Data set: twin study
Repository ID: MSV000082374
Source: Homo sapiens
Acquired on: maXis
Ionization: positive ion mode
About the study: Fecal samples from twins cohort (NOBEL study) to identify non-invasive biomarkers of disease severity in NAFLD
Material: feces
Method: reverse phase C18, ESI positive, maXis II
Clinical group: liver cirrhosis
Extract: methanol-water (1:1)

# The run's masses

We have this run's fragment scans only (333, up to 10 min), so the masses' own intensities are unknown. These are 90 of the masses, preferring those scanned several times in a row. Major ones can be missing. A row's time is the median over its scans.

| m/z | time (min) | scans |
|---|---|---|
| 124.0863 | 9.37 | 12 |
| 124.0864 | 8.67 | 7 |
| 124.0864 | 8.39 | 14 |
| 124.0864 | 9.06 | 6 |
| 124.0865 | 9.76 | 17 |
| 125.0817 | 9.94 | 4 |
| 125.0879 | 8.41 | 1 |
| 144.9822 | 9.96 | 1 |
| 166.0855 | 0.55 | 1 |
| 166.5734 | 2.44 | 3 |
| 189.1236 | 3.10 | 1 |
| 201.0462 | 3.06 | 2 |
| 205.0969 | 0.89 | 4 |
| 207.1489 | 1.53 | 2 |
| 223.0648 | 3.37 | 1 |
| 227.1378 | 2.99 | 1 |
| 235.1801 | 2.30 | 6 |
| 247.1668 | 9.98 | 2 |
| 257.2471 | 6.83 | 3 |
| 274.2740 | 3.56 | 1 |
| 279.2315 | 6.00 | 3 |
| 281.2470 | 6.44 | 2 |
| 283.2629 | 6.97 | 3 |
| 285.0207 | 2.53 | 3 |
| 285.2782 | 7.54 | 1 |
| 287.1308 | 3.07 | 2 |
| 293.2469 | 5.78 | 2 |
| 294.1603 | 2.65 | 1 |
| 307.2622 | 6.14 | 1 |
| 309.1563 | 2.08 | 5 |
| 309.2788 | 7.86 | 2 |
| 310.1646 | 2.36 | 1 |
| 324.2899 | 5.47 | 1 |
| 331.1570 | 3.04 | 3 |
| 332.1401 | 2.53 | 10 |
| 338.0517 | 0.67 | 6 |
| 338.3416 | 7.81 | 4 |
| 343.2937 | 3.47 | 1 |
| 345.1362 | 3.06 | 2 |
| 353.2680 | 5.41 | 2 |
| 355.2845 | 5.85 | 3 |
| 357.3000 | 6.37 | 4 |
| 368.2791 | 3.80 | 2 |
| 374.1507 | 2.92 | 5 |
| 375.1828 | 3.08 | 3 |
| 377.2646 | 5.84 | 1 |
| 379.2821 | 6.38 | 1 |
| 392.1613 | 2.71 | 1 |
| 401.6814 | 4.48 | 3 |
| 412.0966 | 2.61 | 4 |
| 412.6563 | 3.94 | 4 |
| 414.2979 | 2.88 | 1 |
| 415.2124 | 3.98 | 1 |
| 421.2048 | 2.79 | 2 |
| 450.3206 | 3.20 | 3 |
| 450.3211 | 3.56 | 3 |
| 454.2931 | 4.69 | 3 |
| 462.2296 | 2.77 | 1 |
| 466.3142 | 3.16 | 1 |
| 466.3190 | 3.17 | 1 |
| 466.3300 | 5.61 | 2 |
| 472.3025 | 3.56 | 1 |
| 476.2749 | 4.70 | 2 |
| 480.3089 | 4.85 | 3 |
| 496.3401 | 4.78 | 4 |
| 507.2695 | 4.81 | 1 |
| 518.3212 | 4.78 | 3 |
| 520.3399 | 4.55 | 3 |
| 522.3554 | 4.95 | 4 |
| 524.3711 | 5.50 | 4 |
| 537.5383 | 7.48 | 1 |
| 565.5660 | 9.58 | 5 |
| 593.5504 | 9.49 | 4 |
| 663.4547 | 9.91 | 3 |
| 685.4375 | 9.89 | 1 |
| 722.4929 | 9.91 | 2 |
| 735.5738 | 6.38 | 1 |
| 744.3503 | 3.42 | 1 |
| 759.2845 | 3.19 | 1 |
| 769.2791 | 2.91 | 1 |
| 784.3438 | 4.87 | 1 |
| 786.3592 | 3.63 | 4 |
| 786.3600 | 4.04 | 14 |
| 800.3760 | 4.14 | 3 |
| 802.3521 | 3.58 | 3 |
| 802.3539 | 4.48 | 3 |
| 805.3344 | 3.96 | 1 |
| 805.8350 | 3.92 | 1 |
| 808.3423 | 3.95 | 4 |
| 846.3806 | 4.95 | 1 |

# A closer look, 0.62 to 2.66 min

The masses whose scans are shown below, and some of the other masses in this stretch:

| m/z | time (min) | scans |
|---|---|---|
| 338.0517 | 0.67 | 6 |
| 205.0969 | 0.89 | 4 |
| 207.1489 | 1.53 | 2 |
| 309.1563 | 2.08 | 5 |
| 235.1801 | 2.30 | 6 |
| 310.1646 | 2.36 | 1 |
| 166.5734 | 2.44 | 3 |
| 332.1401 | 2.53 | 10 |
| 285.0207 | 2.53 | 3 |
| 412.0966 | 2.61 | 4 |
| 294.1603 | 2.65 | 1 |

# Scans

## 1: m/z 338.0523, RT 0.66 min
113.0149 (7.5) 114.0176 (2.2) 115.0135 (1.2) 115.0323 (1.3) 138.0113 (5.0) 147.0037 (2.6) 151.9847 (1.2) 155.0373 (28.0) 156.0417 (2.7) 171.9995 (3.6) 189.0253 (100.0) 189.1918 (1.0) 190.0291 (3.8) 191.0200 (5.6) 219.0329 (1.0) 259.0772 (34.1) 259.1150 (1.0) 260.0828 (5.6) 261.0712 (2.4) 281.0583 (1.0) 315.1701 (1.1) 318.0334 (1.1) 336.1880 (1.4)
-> [M+H]+, C8H15N7O2S3, N=C(N)Nc1nc(CSCCC(=N)NS(N)(=O)=O)cs1, famotidine [level 2] Regioisomers cannot be ruled out by MS2.
Annotated peaks: 138.0113 = C5H4N3S+ | 147.0037 = C4H7N2S2+ | 155.0373 = C5H7N4S+ (piece *Cc1csc(NC(=N)N)n1) | 171.9995 = C5H6N3S2+ | 189.0253 = C5H9N4S2+ (piece *SCc1csc(NC(=N)N)n1) | 259.0772 = C8H15N6S2+ (piece *NC(=N)CCSCc1csc(NC(=N)N)n1)

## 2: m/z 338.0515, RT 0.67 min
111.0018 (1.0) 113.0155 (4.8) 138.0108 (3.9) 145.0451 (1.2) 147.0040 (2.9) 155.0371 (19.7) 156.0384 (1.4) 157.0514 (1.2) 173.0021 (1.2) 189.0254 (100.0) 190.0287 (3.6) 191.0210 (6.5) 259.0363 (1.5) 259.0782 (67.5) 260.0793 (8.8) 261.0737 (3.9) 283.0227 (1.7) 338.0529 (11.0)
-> C8H15N7O2S3, seen as [M+H]+; assigned to famotidine, NC(N)=Nc1nc(CSCCC(N)=NS(N)(=O)=O)cs1. Class: Azoles.
Structure candidates for C8H15N7O2S3 [M+H]+, most likely first: famotidine, NC(N)=Nc1nc(CSCCC(N)=NS(N)(=O)=O)cs1, p=0.94 | none of these, p=0.06
Annotated peaks: 113.0155 = C4H5N2S+ | 155.0371 = C5H7N4S+ (piece *Cc1csc(N=C(N)N)n1) | 189.0254 = C5H9N4S2+ (piece *SCc1csc(N=C(N)N)n1) | 259.0782 = C8H15N6S2+ (piece *N=C(N)CCSCc1csc(N=C(N)N)n1) | 338.0529 = C8H16N7O2S3+ (precursor)

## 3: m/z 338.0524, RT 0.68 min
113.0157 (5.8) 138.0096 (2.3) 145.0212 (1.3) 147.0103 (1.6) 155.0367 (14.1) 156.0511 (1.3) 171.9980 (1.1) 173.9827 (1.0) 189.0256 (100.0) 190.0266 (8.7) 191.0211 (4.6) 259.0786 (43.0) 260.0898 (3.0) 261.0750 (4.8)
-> [M+H]+, C8H15N7O2S3, N=C(N)Nc1nc(CSCCC(=N)NS(N)(=O)=O)cs1, famotidine [level 2].
Annotated peaks: 113.0157 = C4H5N2S+ | 189.0256 = C5H9N4S2+ (piece *SCc1csc(NC(=N)N)n1) | 259.0786 = C8H15N6S2+ (piece *NC(=N)CCSCc1csc(NC(=N)N)n1)

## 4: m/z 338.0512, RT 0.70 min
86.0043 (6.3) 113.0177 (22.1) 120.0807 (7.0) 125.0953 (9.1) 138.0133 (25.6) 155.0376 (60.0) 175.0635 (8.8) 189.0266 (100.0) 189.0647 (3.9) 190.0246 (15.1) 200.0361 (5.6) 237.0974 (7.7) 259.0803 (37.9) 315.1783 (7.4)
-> C8H15N7O2S3, seen as [M+H]+; assigned to famotidine, NC(N)=Nc1nc(CSCCC(N)=NS(N)(=O)=O)cs1.
Structure candidates for C8H15N7O2S3 [M+H]+, most likely first: famotidine, NC(N)=Nc1nc(CSCCC(N)=NS(N)(=O)=O)cs1, p=0.95 | none of these, p=0.05
Annotated peaks: 155.0376 = C5H7N4S+ (piece *Cc1csc(N=C(N)N)n1) | 175.0635 = C5H11N4OS+

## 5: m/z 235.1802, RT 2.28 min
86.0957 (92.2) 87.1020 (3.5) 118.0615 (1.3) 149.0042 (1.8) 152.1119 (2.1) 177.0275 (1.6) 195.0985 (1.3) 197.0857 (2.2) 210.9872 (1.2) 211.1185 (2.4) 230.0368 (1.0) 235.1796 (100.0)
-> Likely formula C14H22N2O ([M+H]+, ion C14H23N2O+).
Annotated peaks: 86.0957 = C5H12N+ | 235.1796 = C14H23N2O+ (precursor)

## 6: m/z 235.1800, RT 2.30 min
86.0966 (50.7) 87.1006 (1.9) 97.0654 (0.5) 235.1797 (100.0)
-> Likely formula C14H22N2O ([M+H]+, ion C14H23N2O+).
Annotated peaks: 86.0966 = C5H12N+ | 235.1797 = C14H23N2O+ (precursor)

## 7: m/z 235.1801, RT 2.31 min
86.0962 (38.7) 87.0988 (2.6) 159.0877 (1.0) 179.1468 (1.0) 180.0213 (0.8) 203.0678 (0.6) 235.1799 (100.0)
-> Likely formula C14H22N2O ([M+H]+, ion C14H23N2O+).
Annotated peaks: 86.0962 = C5H12N+ | 235.1799 = C14H23N2O+ (precursor)

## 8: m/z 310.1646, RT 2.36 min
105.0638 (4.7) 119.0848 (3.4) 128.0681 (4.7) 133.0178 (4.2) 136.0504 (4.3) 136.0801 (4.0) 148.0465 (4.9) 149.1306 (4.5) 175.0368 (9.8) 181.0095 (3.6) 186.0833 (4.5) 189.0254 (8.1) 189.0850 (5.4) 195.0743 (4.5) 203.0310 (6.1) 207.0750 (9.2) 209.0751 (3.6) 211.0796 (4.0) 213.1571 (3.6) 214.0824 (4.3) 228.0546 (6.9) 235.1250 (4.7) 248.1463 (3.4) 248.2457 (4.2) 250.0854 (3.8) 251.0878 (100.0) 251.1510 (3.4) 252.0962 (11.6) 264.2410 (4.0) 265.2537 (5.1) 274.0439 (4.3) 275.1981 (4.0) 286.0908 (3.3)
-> Composition C16H24NO5+; not identified further. This scan alone may not settle the call. Some main peaks are unassigned, so the spectrum may be mixed.

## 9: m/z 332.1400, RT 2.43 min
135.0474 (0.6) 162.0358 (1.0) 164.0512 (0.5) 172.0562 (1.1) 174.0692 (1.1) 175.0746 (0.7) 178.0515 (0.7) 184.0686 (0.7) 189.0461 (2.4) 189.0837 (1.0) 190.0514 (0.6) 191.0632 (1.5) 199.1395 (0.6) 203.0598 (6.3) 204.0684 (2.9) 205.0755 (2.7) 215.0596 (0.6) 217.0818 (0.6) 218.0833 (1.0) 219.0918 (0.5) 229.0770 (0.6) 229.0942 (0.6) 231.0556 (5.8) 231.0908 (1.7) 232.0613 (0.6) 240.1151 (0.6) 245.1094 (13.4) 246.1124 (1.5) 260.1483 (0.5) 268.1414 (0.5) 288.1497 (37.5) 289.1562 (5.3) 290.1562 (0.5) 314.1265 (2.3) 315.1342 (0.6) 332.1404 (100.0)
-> Likely formula C17H18FN3O3 ([M+H]+, ion C17H19FN3O3+). Class: Quinolines and derivatives.
Annotated peaks: 189.0461 = C10H6FN2O+ | 231.0556 = C12H8FN2O2+ | 288.1497 = C16H19FN3O+ (loss of CO2) | 332.1404 = C17H19FN3O3+ (precursor)

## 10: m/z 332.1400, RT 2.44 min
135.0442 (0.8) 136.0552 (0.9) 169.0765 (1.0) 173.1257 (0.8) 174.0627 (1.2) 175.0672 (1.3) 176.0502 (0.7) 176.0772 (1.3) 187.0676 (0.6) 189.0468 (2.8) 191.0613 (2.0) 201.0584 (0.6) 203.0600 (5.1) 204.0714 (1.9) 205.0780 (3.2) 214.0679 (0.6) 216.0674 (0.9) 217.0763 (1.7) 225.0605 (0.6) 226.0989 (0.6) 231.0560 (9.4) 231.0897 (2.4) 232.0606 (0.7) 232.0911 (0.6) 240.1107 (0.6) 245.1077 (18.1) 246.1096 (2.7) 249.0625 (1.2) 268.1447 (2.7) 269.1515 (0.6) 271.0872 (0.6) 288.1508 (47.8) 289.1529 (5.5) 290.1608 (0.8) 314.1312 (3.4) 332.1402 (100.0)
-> Likely formula C17H18FN3O3 ([M+H]+, ion C17H19FN3O3+).
Annotated peaks: 191.0613 = C10H8FN2O+ | 231.0560 = C12H8FN2O2+ | 231.0897 = C16H11N2+ | 288.1508 = C16H19FN3O+ (loss of CO2) | 332.1402 = C17H19FN3O3+ (precursor)

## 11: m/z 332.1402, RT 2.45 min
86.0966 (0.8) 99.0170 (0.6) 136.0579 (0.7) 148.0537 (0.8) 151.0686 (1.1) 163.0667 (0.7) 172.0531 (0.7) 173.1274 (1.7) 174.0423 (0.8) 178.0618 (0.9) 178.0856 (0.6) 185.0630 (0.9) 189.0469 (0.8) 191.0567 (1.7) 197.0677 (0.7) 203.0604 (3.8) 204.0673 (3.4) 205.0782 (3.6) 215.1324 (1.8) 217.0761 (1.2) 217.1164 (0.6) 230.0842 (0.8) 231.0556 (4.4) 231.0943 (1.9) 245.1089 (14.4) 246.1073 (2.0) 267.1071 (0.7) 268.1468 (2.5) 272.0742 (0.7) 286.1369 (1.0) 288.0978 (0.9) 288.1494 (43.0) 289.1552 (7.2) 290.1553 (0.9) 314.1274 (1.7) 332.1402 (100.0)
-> Likely formula C17H18FN3O3 ([M+H]+, ion C17H19FN3O3+).
Annotated peaks: 231.0556 = C12H8FN2O2+ | 245.1089 = C14H14FN2O+ (loss of C3H5NO2) | 288.1494 = C16H19FN3O+ (loss of CO2) | 332.1402 = C17H19FN3O3+ (precursor)

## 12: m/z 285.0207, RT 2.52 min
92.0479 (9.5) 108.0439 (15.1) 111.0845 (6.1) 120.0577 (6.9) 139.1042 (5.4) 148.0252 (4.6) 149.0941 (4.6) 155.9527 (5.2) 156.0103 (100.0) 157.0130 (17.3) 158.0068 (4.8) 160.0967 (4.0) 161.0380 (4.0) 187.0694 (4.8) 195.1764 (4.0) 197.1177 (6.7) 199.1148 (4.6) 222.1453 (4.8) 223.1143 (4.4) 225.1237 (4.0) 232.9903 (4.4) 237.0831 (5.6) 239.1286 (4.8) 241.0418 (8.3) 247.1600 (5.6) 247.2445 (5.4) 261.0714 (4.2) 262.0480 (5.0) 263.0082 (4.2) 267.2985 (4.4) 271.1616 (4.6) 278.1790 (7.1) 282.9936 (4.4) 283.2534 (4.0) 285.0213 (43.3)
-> Tentatively Sulfachloropyridazine, Nc1ccc(S(=O)(=O)Nc2ccc(Cl)nn2)cc1 (C10H9ClN4O2S, [M+H]+).
Structure candidates for C10H9ClN4O2S [M+H]+, most likely first: Sulfachloropyridazine, Nc1ccc(S(=O)(=O)Nc2ccc(Cl)nn2)cc1, p=0.58 | Sulfaclozine, Nc1ccc(S(=O)(=O)Nc2cncc(Cl)n2)cc1, p=0.35 | none of these, p=0.07
Annotated peaks: 108.0439 = C6H6NO+ | 156.0103 = C6H6NO2S+ | 285.0213 = C10H10ClN4O2S+ (precursor)

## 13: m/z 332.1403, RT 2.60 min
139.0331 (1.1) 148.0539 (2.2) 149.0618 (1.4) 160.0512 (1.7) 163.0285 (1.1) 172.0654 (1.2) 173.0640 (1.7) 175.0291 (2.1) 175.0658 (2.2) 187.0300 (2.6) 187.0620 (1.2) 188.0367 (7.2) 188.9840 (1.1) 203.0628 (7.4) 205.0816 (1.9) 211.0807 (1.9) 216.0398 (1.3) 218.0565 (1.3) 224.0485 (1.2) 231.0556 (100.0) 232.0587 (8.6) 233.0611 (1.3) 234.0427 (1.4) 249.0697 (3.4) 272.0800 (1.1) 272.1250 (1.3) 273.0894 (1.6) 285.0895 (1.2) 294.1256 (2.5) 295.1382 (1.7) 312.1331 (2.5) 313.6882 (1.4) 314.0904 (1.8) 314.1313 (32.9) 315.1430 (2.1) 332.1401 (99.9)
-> Composition C17H19FN3O3+; not identified further.
Annotated peaks: 231.0556 = C12H8FN2O2+ | 332.1401 = C17H19FN3O3+ (precursor)

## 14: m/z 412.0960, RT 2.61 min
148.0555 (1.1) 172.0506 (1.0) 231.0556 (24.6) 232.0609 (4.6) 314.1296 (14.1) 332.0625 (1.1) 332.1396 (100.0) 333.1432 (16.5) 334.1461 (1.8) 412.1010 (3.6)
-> Likely sulfociprofloxacin, O=C(O)c1cn(C2CC2)c2cc(N3CCN(S(=O)(=O)O)CC3)c(F)cc2c1=O (C17H18FN3O6S, [M+H]+).
Structure candidates for C17H18FN3O6S [M+H]+, most likely first: sulfociprofloxacin, O=C(O)c1cn(C2CC2)c2cc(N3CCN(S(=O)(=O)O)CC3)c(F)cc2c1=O, p=0.77 | none of these, p=0.23
Annotated peaks: 314.1296 = C17H17FN3O2+ (loss of H2O4S) | 332.1396 = C17H19FN3O3+ (piece *N1CCN(c2cc3c(cc2F)c(=O)c(C(=O)O)cn3C2CC2)CC1)

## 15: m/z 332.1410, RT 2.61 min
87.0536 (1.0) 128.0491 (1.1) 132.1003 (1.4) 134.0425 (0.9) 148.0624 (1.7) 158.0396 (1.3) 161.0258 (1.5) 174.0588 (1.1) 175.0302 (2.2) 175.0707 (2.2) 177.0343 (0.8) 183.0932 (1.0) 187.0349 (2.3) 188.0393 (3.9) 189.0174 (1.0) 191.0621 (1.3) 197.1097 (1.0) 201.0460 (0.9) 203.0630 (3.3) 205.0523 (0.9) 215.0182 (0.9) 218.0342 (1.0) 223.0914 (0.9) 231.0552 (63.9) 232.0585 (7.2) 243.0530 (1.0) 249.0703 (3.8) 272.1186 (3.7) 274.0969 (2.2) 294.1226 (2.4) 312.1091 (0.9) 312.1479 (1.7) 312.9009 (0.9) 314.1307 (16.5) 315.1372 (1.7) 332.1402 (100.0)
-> Composition C17H19FN3O3+; not identified further.
Annotated peaks: 231.0552 = C12H8FN2O2+ | 272.1186 = C15H15FN3O+ (loss of C2H4O2) | 314.1307 = C17H17FN3O2+ (loss of H2O) | 332.1402 = C17H19FN3O3+ (precursor)

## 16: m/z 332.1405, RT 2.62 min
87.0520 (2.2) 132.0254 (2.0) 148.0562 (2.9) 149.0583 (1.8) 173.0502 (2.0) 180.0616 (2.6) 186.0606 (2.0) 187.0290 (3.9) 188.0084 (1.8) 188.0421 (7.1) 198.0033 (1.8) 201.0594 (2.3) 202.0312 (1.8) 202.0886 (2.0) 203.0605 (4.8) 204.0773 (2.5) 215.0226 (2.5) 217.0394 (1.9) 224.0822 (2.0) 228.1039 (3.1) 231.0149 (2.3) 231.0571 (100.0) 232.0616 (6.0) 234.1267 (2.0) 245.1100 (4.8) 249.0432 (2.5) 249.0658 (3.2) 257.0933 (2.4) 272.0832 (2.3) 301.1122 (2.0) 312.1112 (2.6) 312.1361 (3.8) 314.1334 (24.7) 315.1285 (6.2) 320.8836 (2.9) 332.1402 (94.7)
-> Likely formula C17H18FN3O3 ([M+H]+, ion C17H19FN3O3+).
Annotated peaks: 231.0571 = C12H8FN2O2+ | 332.1402 = C17H19FN3O3+ (precursor)

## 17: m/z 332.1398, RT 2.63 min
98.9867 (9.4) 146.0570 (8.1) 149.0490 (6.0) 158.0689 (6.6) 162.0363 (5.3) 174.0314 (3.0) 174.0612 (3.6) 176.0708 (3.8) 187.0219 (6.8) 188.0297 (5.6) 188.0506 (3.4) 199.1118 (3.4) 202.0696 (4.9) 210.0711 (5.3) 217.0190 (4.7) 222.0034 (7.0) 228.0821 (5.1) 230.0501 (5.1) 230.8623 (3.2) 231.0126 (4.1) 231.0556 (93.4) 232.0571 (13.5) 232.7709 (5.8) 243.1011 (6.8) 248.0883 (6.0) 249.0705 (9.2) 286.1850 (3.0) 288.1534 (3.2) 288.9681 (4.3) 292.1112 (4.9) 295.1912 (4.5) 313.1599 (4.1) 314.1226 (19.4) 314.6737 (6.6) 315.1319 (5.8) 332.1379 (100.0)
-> Likely formula C17H18FN3O3 ([M+H]+, ion C17H19FN3O3+).
Annotated peaks: 98.9867 = C4FO2+ | 210.0711 = C14H9FN+ | 228.0821 = C14H11FNO+ | 231.0556 = C12H8FN2O2+ | 243.1011 = C15H15O3+ (loss of C2H4FN3) | 332.1379 = C17H19FN3O3+ (precursor)

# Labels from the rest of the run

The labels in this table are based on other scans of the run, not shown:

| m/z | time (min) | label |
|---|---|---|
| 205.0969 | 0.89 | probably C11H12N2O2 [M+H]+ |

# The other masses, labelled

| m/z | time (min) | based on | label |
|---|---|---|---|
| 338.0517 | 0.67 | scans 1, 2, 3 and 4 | putatively famotidine, C8H15N7O2S3 [M+H]+ |
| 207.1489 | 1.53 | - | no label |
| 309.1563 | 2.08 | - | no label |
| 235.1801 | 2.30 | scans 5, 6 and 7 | probably C14H22N2O [M+H]+ |
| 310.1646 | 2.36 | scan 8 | probably C16H24NO5+ (the spectrum may be mixed) |
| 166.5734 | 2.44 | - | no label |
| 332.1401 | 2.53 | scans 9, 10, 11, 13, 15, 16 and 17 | probably C17H18FN3O3 [M+H]+ |
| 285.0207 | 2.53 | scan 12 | tentatively Sulfachloropyridazine, C10H9ClN4O2S [M+H]+, often an added standard |
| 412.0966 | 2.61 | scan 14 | likely sulfociprofloxacin, C17H18FN3O6S [M+H]+ |
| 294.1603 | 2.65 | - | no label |